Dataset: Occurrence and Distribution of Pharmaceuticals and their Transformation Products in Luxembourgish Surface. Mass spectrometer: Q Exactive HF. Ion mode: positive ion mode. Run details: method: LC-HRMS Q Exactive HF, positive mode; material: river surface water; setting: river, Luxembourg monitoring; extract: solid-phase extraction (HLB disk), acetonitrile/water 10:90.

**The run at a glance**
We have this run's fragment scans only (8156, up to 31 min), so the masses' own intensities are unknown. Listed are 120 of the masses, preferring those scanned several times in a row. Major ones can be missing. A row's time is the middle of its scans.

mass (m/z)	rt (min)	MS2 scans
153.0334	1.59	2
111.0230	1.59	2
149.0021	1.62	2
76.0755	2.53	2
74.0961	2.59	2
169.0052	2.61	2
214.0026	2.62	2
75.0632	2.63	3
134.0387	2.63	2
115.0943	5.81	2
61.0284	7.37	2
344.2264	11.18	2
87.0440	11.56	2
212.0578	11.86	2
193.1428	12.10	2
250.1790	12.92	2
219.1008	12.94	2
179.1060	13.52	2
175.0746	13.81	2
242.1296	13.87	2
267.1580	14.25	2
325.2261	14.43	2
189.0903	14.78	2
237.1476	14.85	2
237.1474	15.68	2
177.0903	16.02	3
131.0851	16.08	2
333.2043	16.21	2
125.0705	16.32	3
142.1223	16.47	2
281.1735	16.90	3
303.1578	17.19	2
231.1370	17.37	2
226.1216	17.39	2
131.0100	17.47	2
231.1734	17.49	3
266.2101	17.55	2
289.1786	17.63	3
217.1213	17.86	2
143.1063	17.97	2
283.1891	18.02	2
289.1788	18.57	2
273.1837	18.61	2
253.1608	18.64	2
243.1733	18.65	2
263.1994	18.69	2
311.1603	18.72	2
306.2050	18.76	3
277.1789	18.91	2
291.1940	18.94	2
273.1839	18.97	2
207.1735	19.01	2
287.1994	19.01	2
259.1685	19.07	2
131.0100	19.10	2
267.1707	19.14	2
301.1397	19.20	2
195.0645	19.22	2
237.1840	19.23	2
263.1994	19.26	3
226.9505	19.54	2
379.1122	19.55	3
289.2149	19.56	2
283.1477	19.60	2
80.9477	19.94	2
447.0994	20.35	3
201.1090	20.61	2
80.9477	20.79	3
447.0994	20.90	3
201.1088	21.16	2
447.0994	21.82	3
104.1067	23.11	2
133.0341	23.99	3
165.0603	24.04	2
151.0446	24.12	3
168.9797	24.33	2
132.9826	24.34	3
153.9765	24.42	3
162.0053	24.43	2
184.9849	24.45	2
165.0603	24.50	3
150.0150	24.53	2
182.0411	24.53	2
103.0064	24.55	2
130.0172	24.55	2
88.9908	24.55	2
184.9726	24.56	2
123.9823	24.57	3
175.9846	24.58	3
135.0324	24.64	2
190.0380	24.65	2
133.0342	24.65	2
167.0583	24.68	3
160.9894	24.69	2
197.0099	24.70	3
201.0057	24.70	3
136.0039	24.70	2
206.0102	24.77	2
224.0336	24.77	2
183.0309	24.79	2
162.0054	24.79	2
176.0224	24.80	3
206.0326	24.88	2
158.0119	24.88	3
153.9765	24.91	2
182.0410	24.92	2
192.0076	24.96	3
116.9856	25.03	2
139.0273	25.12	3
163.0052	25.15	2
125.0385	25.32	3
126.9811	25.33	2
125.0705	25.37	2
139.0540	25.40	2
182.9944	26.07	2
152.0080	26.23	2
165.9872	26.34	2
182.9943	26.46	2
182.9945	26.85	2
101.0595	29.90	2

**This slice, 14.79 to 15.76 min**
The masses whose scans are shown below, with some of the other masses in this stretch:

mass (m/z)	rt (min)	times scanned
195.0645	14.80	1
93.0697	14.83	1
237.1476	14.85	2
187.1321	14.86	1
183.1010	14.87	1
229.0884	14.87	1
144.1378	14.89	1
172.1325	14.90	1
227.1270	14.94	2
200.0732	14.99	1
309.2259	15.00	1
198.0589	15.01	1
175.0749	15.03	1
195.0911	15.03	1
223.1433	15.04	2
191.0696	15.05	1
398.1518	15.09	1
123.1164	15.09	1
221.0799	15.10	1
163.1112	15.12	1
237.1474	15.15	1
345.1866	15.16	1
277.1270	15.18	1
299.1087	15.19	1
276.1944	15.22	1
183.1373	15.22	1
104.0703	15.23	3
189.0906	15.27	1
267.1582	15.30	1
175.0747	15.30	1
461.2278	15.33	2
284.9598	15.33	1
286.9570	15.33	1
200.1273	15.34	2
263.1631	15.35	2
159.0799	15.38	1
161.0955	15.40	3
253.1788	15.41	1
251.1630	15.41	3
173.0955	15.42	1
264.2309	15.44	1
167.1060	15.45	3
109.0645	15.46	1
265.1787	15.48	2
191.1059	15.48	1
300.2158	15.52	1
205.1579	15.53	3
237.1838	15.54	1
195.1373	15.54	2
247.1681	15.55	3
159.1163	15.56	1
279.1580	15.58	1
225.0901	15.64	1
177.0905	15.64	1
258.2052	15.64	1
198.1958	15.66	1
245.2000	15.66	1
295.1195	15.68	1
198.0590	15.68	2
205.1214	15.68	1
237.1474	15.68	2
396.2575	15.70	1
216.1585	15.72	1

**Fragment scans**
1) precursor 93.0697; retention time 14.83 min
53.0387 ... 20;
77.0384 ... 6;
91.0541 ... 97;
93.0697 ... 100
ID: Composition C7H9+; not identified further.

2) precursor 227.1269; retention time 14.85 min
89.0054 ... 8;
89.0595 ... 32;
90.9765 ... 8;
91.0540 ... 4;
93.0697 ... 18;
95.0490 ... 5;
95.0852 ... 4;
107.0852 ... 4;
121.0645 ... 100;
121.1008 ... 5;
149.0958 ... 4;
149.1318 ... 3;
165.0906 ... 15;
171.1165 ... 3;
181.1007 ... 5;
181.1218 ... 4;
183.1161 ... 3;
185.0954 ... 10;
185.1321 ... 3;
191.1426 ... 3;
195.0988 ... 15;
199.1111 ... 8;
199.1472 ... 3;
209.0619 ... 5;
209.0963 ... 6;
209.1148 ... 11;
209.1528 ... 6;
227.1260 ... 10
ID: [M+H]+ of C12H18O4; best candidate, uncertain: 2-[2-(2-phenoxyethoxy)ethoxy]ethanol, OCCOCCOCCOc1ccccc1.
Chance of each structure for C12H18O4 [M+H]+:
2-[2-(2-phenoxyethoxy)ethoxy]ethanol, OCCOCCOCCOc1ccccc1 0.58
2-[1-(2-phenoxyethoxy)ethoxy]ethanol, CC(OCCO)OCCOc1ccccc1 0.05
not listed 0.37
Annotated peaks:
89.0595 = C4H9O2+
93.0697 = C7H9+
95.0490 = C6H7O+
107.0852 = C8H11+
121.0645 = C8H9O+
121.1008 = C9H13+
165.0906 = C10H13O2+ loss of C2H6O2
181.1218 = C11H17O2+ loss of CH2O2
227.1260 = C12H19O4+ precursor

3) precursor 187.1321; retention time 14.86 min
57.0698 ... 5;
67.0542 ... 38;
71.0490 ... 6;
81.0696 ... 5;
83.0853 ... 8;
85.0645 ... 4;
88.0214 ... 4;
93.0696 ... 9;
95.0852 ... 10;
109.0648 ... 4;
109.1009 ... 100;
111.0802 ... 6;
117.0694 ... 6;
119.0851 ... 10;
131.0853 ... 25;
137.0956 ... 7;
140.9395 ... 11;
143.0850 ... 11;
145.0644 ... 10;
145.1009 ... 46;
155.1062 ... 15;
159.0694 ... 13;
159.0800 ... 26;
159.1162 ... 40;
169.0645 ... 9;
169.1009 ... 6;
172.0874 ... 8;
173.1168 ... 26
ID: C10H19O3+; most likely C10H18O3 as [M+H]+. No structure assigned.
Annotated peaks:
57.0698 = C4H9+
67.0542 = C5H7+
71.0490 = C4H7O+
81.0696 = C6H9+
83.0853 = C6H11+
85.0645 = C5H9O+
93.0696 = C7H9+
95.0852 = C7H11+ loss of C3H8O3
109.0648 = C7H9O+
109.1009 = C8H13+ loss of C2H6O3
111.0802 = C7H11O+ loss of C3H8O2
117.0694 = C9H9+
119.0851 = C9H11+
137.0956 = C9H13O+
155.1062 = C9H15O2+ loss of CH4O
173.1168 = C9H17O3+ loss of CH2

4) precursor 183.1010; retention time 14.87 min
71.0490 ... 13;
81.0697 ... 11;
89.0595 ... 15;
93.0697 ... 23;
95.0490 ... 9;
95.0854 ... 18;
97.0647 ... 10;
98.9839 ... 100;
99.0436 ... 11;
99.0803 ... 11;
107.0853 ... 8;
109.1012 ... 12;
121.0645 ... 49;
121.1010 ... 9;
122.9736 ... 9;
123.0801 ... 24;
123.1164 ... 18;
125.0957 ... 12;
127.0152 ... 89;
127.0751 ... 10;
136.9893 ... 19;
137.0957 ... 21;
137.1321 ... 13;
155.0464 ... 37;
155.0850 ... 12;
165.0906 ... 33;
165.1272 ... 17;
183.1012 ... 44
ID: C10H15O3+; most likely C10H14O3 as [M+H]+. No structure assigned.

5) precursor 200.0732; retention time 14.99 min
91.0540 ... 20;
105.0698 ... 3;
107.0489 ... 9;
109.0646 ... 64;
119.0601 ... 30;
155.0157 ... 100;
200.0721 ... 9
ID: Composition C9H14NO2S+; not identified further.
Annotated peaks:
91.0540 = C7H7+
107.0489 = C7H7O+ loss of C2H7NOS
109.0646 = C7H9O+ loss of C2H5NOS
155.0157 = C7H7O2S+ loss of C2H7N
200.0721 = C9H14NO2S+ precursor

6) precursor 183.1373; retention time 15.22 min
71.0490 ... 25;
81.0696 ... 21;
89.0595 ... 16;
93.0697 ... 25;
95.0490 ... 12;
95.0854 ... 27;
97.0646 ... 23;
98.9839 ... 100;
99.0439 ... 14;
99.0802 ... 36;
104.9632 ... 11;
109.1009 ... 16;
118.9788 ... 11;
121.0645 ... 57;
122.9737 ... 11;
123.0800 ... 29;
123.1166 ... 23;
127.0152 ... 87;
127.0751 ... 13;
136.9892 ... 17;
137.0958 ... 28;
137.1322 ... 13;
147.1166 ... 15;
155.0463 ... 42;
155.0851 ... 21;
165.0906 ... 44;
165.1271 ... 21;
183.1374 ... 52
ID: C11H19O2+; most likely C11H18O2 as [M+H]+. No structure assigned.
Annotated peaks:
71.0490 = C4H7O+
81.0696 = C6H9+
93.0697 = C7H9+ loss of C4H10O2
95.0490 = C6H7O+ loss of C5H12O
95.0854 = C7H11+ loss of C4H8O2
97.0646 = C6H9O+ loss of C5H10O
99.0439 = C5H7O2+ loss of C6H12
99.0802 = C6H11O+ loss of C5H8O
109.1009 = C8H13+ loss of C3H6O2
121.0645 = C8H9O+
123.0800 = C8H11O+ loss of C3H8O
123.1166 = C9H15+ loss of C2H4O2
127.0751 = C7H11O2+ loss of C4H8
137.0958 = C9H13O+ loss of C2H6O
137.1322 = C10H17+ loss of CH2O2
147.1166 = C11H15+ loss of 2 H2O
165.1271 = C11H17O+ loss of H2O
183.1374 = C11H19O2+ precursor

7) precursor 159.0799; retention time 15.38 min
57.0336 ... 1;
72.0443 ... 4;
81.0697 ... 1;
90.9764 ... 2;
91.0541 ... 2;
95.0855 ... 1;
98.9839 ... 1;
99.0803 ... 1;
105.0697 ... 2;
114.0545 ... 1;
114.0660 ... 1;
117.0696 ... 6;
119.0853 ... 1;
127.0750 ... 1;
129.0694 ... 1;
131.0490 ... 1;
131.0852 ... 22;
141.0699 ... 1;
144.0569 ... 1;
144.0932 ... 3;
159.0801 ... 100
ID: Composition C11H11O+; not identified further.
Annotated peaks:
57.0336 = C3H5O+
91.0541 = C7H7+ loss of C4H4O
105.0697 = C8H9+ loss of C3H2O
117.0696 = C9H9+ loss of C2H2O
129.0694 = C10H9+ loss of CH2O
131.0852 = C10H11+ loss of CO
141.0699 = C11H9+ loss of H2O
159.0801 = C11H11O+ precursor

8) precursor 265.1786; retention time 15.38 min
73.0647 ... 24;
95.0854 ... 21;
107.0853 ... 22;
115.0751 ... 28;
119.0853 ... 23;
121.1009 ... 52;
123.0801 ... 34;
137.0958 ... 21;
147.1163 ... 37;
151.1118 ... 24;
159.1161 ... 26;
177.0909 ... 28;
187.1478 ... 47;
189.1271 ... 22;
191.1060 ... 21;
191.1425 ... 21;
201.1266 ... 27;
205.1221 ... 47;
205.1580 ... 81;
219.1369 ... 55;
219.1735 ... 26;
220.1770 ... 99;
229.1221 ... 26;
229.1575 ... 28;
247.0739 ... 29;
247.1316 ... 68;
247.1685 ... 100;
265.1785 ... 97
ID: Composition C16H25O3+; not identified further.
Annotated peaks:
73.0647 = C4H9O+
95.0854 = C7H11+
107.0853 = C8H11+
115.0751 = C6H11O2+
119.0853 = C9H11+
121.1009 = C9H13+
123.0801 = C8H11O+
137.0958 = C9H13O+
147.1163 = C11H15+
151.1118 = C10H15O+
159.1161 = C12H15+
177.0909 = C11H13O2+ loss of C5H12O
187.1478 = C14H19+ loss of C2H6O3
189.1271 = C13H17O+ loss of C3H8O2
191.1060 = C12H15O2+ loss of C4H10O
191.1425 = C13H19O+ loss of C3H6O2
201.1266 = C14H17O+
205.1221 = C13H17O2+ loss of C3H8O
205.1580 = C14H21O+ loss of C2H4O2
219.1369 = C14H19O2+ loss of C2H6O
219.1735 = C15H23O+ loss of CH2O2
229.1575 = C16H21O+ loss of 2 H2O
247.1685 = C16H23O2+ loss of H2O
265.1785 = C16H25O3+ precursor

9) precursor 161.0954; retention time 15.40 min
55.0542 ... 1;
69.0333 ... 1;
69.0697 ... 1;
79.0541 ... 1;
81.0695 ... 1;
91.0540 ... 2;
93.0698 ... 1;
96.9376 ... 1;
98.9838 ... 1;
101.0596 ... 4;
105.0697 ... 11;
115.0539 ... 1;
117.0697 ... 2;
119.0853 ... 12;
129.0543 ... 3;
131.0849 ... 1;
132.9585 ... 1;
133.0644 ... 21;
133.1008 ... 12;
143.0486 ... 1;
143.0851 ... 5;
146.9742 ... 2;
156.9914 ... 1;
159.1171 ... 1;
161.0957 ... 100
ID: Composition C11H13O+; not identified further.
Annotated peaks:
69.0697 = C5H9+ loss of C6H4O
79.0541 = C6H7+ loss of C5H6O
81.0695 = C6H9+ loss of C5H4O
91.0540 = C7H7+ loss of C4H6O
93.0698 = C7H9+ loss of C4H4O
105.0697 = C8H9+ loss of C3H4O
117.0697 = C9H9+ loss of C2H4O
119.0853 = C9H11+ loss of C2H2O
131.0849 = C10H11+ loss of CH2O
133.0644 = C9H9O+ loss of C2H4
133.1008 = C10H13+ loss of CO
143.0851 = C11H11+ loss of H2O
161.0957 = C11H13O+ precursor

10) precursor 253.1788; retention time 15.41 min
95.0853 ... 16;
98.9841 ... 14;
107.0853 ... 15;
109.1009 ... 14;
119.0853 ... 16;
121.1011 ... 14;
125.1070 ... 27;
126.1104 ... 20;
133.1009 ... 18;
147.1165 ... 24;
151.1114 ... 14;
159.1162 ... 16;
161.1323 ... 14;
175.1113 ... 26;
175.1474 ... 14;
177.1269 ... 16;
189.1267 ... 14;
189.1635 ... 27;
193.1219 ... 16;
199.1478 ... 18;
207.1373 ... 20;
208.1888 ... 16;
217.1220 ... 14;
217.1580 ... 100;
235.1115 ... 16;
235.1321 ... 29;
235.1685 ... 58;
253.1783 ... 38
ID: Composition C15H25O3+; not identified further.
Annotated peaks:
95.0853 = C7H11+
107.0853 = C8H11+
109.1009 = C8H13+
119.0853 = C9H11+
121.1011 = C9H13+
133.1009 = C10H13+
147.1165 = C11H15+
151.1114 = C10H15O+
159.1162 = C12H15+
161.1323 = C12H17+ loss of C3H8O3
175.1113 = C12H15O+
175.1474 = C13H19+ loss of C2H6O3
177.1269 = C12H17O+ loss of C3H8O2
189.1267 = C13H17O+
189.1635 = C14H21+ loss of CH2O2 + H2O
193.1219 = C12H17O2+ loss of C3H8O
199.1478 = C15H19+ loss of 3 H2O
207.1373 = C13H19O2+ loss of C2H6O
217.1580 = C15H21O+ loss of 2 H2O
235.1685 = C15H23O2+ loss of H2O
253.1783 = C15H25O3+ precursor

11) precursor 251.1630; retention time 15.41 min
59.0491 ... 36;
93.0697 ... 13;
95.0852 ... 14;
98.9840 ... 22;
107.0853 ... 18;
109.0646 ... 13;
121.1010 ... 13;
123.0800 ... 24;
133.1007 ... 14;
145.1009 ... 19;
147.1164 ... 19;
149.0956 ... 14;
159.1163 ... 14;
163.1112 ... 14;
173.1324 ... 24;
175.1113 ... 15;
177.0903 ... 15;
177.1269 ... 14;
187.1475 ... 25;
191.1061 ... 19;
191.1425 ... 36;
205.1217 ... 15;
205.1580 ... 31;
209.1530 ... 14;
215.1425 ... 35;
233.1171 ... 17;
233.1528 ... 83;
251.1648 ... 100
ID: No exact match. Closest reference: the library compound, CC(C(=O)O)=C1CCC2(C)CCC(=O)C(C)C2C1=O ([M+H]+ 265.1434), shifted by -13.9793 (+H2 -O). So [M+H]+ of C15H22O3. Treat the relationship as a lead only.
Annotated peaks:
93.0697 = C7H9+
95.0852 = C7H11+
107.0853 = C8H11+
109.0646 = C7H9O+
121.1010 = C9H13+
123.0800 = C8H11O+
133.1007 = C10H13+
145.1009 = C11H13+
147.1164 = C11H15+
149.0956 = C10H13O+
159.1163 = C12H15+ loss of C3H8O3
163.1112 = C11H15O+ loss of C4H8O2
173.1324 = C13H17+ loss of C2H6O3
175.1113 = C12H15O+ loss of C3H8O2
177.0903 = C11H13O2+ loss of C4H10O
177.1269 = C12H17O+ loss of C3H6O2
187.1475 = C14H19+ loss of CH2O2 + H2O
191.1061 = C12H15O2+ loss of C3H8O
191.1425 = C13H19O+ loss of C2H4O2
205.1217 = C13H17O2+ loss of C2H6O
205.1580 = C14H21O+ loss of CH2O2
215.1425 = C15H19O+ loss of 2 H2O
233.1528 = C15H21O2+ loss of H2O
251.1648 = C15H23O3+ precursor

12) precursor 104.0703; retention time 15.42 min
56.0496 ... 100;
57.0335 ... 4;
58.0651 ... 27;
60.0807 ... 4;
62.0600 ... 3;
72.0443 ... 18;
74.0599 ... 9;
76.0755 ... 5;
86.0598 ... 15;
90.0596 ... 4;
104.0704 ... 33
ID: Composition C4H10NO2+; not identified further.
Annotated peaks:
56.0496 = C3H6N+ loss of CH4O2
58.0651 = C3H8N+ loss of CH2O2
72.0443 = C3H6NO+ loss of CH4O
74.0599 = C3H8NO+ loss of CH2O
76.0755 = C3H10NO+ loss of CO
86.0598 = C4H8NO+ loss of H2O
104.0704 = C4H10NO2+ precursor

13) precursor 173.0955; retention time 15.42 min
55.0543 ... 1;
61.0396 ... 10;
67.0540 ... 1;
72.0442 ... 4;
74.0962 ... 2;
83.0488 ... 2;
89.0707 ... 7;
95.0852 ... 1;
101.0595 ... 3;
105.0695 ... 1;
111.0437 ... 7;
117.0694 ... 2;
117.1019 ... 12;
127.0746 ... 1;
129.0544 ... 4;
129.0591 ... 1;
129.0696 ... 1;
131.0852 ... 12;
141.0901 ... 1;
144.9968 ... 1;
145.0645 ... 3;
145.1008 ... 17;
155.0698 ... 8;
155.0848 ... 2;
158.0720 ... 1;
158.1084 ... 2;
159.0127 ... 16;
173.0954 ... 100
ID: Ion formula probably C12H13O+.

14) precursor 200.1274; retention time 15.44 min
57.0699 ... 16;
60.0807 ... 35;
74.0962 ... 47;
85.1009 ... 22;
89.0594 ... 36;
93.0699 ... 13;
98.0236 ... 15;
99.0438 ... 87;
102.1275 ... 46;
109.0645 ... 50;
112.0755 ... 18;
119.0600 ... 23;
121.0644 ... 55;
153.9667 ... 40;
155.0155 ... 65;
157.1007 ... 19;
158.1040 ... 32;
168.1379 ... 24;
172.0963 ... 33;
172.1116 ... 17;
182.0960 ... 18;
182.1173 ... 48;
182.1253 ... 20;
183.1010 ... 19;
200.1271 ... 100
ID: Composition C10H18NO3+; not identified further.
Chance of each structure for C10H14O3 [M+NH4]+:
Mephenesin, Cc1ccccc1OCC(O)CO 0.10
not listed 0.90
Annotated peaks:
57.0699 = C4H9+
60.0807 = C3H10N+
74.0962 = C4H12N+
85.1009 = C6H13+
89.0594 = C4H9O2+
93.0699 = C7H9+
98.0236 = C4H4NO2+
99.0438 = C5H7O2+
102.1275 = C6H16N+ loss of C4H2O3
109.0645 = C7H9O+ loss of C3H9NO2
112.0755 = C6H10NO+ loss of C4H8O2
121.0644 = C8H9O+
172.0963 = C8H14NO3+ loss of C2H4
182.1173 = C10H16NO2+ loss of H2O
183.1010 = C10H15O3+ loss of NH3
200.1271 = C10H18NO3+ precursor

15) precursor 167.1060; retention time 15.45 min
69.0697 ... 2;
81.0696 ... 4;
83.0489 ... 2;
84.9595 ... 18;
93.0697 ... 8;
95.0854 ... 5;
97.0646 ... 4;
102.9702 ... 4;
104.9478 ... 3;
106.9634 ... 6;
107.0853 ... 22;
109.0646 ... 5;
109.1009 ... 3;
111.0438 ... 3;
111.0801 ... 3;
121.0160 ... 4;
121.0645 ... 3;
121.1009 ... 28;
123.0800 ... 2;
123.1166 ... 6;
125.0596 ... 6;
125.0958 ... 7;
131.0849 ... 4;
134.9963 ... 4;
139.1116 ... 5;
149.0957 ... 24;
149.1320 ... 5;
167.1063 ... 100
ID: Composition C10H15O2+; not identified further.
Annotated peaks:
69.0697 = C5H9+ loss of C5H6O2
81.0696 = C6H9+ loss of C4H6O2
83.0489 = C5H7O+ loss of C5H8O
93.0697 = C7H9+ loss of C3H6O2
95.0854 = C7H11+ loss of C3H4O2
97.0646 = C6H9O+ loss of C4H6O
107.0853 = C8H11+ loss of C2H4O2
109.0646 = C7H9O+ loss of C3H6O
109.1009 = C8H13+ loss of C2H2O2
111.0438 = C6H7O2+ loss of C4H8
111.0801 = C7H11O+ loss of C3H4O
121.0645 = C8H9O+ loss of C2H6O
121.1009 = C9H13+ loss of CH2O2
123.0800 = C8H11O+ loss of C2H4O
123.1166 = C9H15+ loss of CO2
125.0596 = C7H9O2+ loss of C3H6
125.0958 = C8H13O+ loss of C2H2O
131.0849 = C10H11+ loss of 2 H2O
139.1116 = C9H15O+ loss of CO
149.0957 = C10H13O+ loss of H2O
167.1063 = C10H15O2+ precursor

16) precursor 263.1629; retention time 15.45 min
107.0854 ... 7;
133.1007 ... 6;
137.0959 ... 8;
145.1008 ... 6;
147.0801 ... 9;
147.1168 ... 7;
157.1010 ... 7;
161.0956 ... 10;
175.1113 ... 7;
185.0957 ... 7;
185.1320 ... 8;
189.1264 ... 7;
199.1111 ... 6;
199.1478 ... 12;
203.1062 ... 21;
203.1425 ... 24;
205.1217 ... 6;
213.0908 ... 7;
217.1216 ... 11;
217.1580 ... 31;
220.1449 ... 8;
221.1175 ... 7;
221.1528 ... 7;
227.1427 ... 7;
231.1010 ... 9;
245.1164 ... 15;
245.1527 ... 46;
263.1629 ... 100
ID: Composition C16H23O3+; not identified further.
Annotated peaks:
107.0854 = C8H11+
133.1007 = C10H13+
137.0959 = C9H13O+
145.1008 = C11H13+
147.0801 = C10H11O+
147.1168 = C11H15+
157.1010 = C12H13+
161.0956 = C11H13O+
175.1113 = C12H15O+ loss of C4H8O2
185.0957 = C13H13O+
185.1320 = C14H17+ loss of C2H6O3
189.1264 = C13H17O+ loss of C3H6O2
199.1111 = C14H15O+
199.1478 = C15H19+ loss of CH2O2 + H2O
203.1062 = C13H15O2+ loss of C3H8O
203.1425 = C14H19O+ loss of C2H4O2
205.1217 = C13H17O2+ loss of C3H6O
217.1216 = C14H17O2+ loss of C2H6O
217.1580 = C15H21O+ loss of CH2O2
220.1449 = C14H20O2+•
221.1175 = C13H17O3+ loss of C3H6
221.1528 = C14H21O2+ loss of C2H2O
227.1427 = C16H19O+ loss of 2 H2O
245.1527 = C16H21O2+ loss of H2O
263.1629 = C16H23O3+ precursor

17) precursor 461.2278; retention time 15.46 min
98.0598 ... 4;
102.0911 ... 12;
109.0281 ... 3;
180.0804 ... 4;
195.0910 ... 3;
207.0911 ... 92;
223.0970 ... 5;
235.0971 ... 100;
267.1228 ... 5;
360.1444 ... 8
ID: C25H29N6O3+; most likely C25H28N6O3 as [M+H]+. No structure assigned.
Annotated peaks:
102.0911 = C5H12NO+
207.0911 = C14H11N2+
223.0970 = C13H11N4+
235.0971 = C14H11N4+
267.1228 = C15H15N4O+
360.1444 = C20H18N5O2+

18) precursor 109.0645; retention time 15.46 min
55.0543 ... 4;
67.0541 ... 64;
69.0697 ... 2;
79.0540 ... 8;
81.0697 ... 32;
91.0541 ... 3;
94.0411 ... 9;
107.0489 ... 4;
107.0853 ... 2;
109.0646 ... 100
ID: Composition C7H9O+; not identified further.
Annotated peaks:
55.0543 = C4H7+ loss of C3H2O
67.0541 = C5H7+ loss of C2H2O
79.0540 = C6H7+ loss of CH2O
81.0697 = C6H9+ loss of CO
91.0541 = C7H7+ loss of H2O
94.0411 = C6H6O+•
109.0646 = C7H9O+ precursor

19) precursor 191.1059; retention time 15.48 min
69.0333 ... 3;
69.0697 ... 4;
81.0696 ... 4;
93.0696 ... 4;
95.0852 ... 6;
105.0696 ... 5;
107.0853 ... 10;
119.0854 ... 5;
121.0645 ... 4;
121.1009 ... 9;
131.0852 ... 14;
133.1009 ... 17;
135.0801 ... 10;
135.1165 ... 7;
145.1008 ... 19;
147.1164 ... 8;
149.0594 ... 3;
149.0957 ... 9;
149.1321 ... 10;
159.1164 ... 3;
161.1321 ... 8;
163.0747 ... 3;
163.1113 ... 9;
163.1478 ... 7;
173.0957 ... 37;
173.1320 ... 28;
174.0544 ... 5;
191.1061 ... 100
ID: Composition C12H15O2+; not identified further.
Annotated peaks:
69.0333 = C4H5O+
69.0697 = C5H9+
81.0696 = C6H9+
93.0696 = C7H9+ loss of C5H6O2
95.0852 = C7H11+ loss of C5H4O2
105.0696 = C8H9+ loss of C4H6O2
107.0853 = C8H11+ loss of C4H4O2
119.0854 = C9H11+ loss of C3H4O2
121.0645 = C8H9O+ loss of C4H6O
121.1009 = C9H13+ loss of C3H2O2
131.0852 = C10H11+ loss of C2H4O2
133.1009 = C10H13+ loss of C2H2O2
135.0801 = C9H11O+ loss of C3H4O
135.1165 = C10H15+ loss of C2O2
145.1008 = C11H13+ loss of CH2O2
147.1164 = C11H15+ loss of CO2
149.0594 = C9H9O2+ loss of C3H6
149.0957 = C10H13O+ loss of C2H2O
163.0747 = C10H11O2+ loss of C2H4
163.1113 = C11H15O+ loss of CO
173.0957 = C12H13O+ loss of H2O
191.1061 = C12H15O2+ precursor

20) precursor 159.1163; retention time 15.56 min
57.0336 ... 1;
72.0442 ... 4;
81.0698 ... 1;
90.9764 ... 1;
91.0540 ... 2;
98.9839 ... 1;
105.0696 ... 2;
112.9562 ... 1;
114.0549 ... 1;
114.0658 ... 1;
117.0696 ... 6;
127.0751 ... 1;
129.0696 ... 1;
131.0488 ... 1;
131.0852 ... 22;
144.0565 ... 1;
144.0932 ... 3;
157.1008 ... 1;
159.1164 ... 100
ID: Composition C12H15+; not identified further.
Annotated peaks:
91.0540 = C7H7+ loss of C5H8
105.0696 = C8H9+ loss of C4H6
117.0696 = C9H9+ loss of C3H6
131.0852 = C10H11+ loss of C2H4
144.0932 = C11H12+•
159.1164 = C12H15+ precursor

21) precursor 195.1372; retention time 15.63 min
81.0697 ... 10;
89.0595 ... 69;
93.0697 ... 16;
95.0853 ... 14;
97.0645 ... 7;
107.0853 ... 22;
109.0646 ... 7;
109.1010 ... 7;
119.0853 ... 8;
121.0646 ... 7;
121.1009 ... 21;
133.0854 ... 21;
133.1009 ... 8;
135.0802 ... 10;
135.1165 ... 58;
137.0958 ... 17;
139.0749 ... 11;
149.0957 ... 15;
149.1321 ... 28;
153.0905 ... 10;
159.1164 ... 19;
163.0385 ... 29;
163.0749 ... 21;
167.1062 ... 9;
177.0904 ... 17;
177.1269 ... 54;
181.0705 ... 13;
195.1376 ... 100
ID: C12H19O2+; most likely C12H18O2 as [M+H]+. No structure assigned.
Annotated peaks:
81.0697 = C6H9+
93.0697 = C7H9+
95.0853 = C7H11+
97.0645 = C6H9O+ loss of C6H10O
107.0853 = C8H11+ loss of C4H8O2
109.0646 = C7H9O+ loss of C5H10O
109.1010 = C8H13+ loss of C4H6O2
119.0853 = C9H11+ loss of C3H8O2
121.0646 = C8H9O+ loss of C4H10O
121.1009 = C9H13+ loss of C3H6O2
133.1009 = C10H13+ loss of C2H6O2
135.0802 = C9H11O+ loss of C3H8O
135.1165 = C10H15+ loss of C2H4O2
137.0958 = C9H13O+ loss of C3H6O
139.0749 = C8H11O2+ loss of C4H8
149.0957 = C10H13O+ loss of C2H6O
149.1321 = C11H17+ loss of CH2O2
153.0905 = C9H13O2+ loss of C3H6
159.1164 = C12H15+ loss of 2 H2O
167.1062 = C10H15O2+ loss of C2H4
177.1269 = C12H17O+ loss of H2O
195.1376 = C12H19O2+ precursor

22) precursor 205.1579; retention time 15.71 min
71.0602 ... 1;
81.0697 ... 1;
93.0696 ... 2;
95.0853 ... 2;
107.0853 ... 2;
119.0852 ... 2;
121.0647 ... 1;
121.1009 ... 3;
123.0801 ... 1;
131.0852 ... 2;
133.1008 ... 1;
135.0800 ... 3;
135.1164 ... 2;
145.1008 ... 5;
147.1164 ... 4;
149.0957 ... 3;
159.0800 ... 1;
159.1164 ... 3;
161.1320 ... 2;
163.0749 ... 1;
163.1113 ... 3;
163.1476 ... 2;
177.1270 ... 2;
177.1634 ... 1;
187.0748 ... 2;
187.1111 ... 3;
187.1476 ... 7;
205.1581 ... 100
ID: Composition C14H21O+; not identified further.
Annotated peaks:
81.0697 = C6H9+
93.0696 = C7H9+
95.0853 = C7H11+
107.0853 = C8H11+ loss of C6H10O
119.0852 = C9H11+ loss of C5H10O
121.0647 = C8H9O+ loss of C6H12
121.1009 = C9H13+ loss of C5H8O
123.0801 = C8H11O+ loss of C6H10
131.0852 = C10H11+ loss of C4H10O
133.1008 = C10H13+ loss of C4H8O
135.0800 = C9H11O+ loss of C5H10
135.1164 = C10H15+ loss of C4H6O
145.1008 = C11H13+ loss of C3H8O
147.1164 = C11H15+ loss of C3H6O
149.0957 = C10H13O+ loss of C4H8
159.1164 = C12H15+ loss of C2H6O
161.1320 = C12H17+ loss of C2H4O
163.1113 = C11H15O+ loss of C3H6
163.1476 = C12H19+ loss of C2H2O
177.1270 = C12H17O+ loss of C2H4
177.1634 = C13H21+ loss of CO
187.1476 = C14H19+ loss of H2O
205.1581 = C14H21O+ precursor

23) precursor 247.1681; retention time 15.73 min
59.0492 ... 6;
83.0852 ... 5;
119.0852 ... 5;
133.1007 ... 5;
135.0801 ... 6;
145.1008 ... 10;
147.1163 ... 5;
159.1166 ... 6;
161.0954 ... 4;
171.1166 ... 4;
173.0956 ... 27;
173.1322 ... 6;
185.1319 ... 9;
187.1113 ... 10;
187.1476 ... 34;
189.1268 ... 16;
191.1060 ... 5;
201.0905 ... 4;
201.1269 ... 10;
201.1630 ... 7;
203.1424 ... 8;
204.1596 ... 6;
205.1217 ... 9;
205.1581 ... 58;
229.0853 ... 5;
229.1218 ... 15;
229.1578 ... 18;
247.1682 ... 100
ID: Composition C16H23O2+; not identified further.
Annotated peaks:
59.0492 = C3H7O+
83.0852 = C6H11+
119.0852 = C9H11+
133.1007 = C10H13+
135.0801 = C9H11O+
145.1008 = C11H13+
147.1163 = C11H15+
159.1166 = C12H15+ loss of C4H8O2
161.0954 = C11H13O+ loss of C5H10O
171.1166 = C13H15+ loss of C3H8O2
173.0956 = C12H13O+ loss of C4H10O
173.1322 = C13H17+ loss of C3H6O2
185.1319 = C14H17+ loss of C2H6O2
187.1113 = C13H15O+ loss of C3H8O
187.1476 = C14H19+ loss of C2H4O2
189.1268 = C13H17O+ loss of C3H6O
191.1060 = C12H15O2+ loss of C4H8
201.1269 = C14H17O+ loss of C2H6O
201.1630 = C15H21+ loss of CH2O2
203.1424 = C14H19O+ loss of C2H4O
205.1217 = C13H17O2+ loss of C3H6
205.1581 = C14H21O+ loss of C2H2O
229.1578 = C16H21O+ loss of H2O
247.1682 = C16H23O2+ precursor

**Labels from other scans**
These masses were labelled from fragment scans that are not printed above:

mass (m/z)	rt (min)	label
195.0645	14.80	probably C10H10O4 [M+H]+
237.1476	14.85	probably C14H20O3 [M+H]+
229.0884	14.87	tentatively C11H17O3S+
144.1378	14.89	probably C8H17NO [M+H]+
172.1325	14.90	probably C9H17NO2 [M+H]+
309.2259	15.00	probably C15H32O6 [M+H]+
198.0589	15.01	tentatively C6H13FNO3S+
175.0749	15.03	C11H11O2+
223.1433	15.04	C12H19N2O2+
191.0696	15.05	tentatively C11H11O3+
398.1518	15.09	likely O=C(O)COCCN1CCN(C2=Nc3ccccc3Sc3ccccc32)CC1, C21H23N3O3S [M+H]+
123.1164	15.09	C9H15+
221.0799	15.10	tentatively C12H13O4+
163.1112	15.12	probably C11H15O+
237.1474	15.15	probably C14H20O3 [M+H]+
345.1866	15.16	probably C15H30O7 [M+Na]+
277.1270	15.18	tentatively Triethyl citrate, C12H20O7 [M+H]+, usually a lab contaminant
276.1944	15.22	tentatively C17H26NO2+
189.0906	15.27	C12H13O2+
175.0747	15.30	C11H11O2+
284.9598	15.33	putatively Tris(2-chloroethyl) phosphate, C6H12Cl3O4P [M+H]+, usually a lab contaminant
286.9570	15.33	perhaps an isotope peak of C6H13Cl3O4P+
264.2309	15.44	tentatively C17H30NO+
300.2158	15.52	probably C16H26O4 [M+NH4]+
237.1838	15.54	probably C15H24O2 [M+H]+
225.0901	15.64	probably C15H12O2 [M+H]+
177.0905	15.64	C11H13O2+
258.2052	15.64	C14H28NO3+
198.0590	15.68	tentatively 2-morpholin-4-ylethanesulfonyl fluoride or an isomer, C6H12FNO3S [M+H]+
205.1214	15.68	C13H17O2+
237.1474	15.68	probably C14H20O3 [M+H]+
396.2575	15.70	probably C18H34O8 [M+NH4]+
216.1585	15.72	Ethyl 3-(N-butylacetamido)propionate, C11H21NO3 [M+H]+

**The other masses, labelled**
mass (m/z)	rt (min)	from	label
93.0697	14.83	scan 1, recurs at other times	probably C7H9+ (perhaps background, or a peak's tail)
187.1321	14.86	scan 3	probably C10H18O3 [M+H]+
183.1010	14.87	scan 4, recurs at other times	probably C10H14O3 [M+H]+ (perhaps background, or a peak's tail)
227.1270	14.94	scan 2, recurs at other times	tentatively 2-[2-(2-phenoxyethoxy)ethoxy]ethanol, C12H18O4 [M+H]+, usually a lab contaminant (perhaps background, or a peak's tail)
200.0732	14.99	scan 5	C9H14NO2S+
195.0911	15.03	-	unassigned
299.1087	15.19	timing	probably [M+Na]+ of the molecule that gives 277.1270 (tentatively Triethyl citrate), usually a lab contaminant
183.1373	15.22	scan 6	probably C11H18O2 [M+H]+
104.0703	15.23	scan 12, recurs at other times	C4H10NO2+ (perhaps background, or a peak's tail)
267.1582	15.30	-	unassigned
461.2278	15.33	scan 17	probably C25H28N6O3 [M+H]+
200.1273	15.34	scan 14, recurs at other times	C10H18NO3+ (perhaps background, or a peak's tail)
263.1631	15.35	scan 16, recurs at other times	C16H23O3+ (perhaps background, or a peak's tail)
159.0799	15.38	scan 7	C11H11O+
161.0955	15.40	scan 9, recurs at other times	C11H13O+ (perhaps background, or a peak's tail)
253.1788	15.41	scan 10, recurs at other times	C15H25O3+ (perhaps background, or a peak's tail)
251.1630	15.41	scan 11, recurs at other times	probably C15H22O3 [M+H]+ (perhaps background, or a peak's tail)
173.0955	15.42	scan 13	tentatively C12H13O+
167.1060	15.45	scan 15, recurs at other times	C10H15O2+ (perhaps background, or a peak's tail)
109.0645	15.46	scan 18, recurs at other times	C7H9O+ (perhaps background, or a peak's tail)
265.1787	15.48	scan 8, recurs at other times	C16H25O3+ (perhaps background, or a peak's tail)
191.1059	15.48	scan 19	C12H15O2+
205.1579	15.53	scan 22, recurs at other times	C14H21O+ (perhaps background, or a peak's tail)
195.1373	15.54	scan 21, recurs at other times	probably C12H18O2 [M+H]+ (perhaps background, or a peak's tail)
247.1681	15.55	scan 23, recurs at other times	C16H23O2+ (perhaps background, or a peak's tail)
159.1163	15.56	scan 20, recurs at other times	C12H15+ (perhaps background, or a peak's tail)
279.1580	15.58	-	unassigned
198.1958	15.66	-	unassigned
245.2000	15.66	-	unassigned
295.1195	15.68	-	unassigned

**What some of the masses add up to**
- At 15.18 min, 2 masses probably come from one molecule, tentatively Triethyl citrate (C12H20O7), usually a lab contaminant: 277.1270 [M+H]+ and 299.1087 [M+Na]+.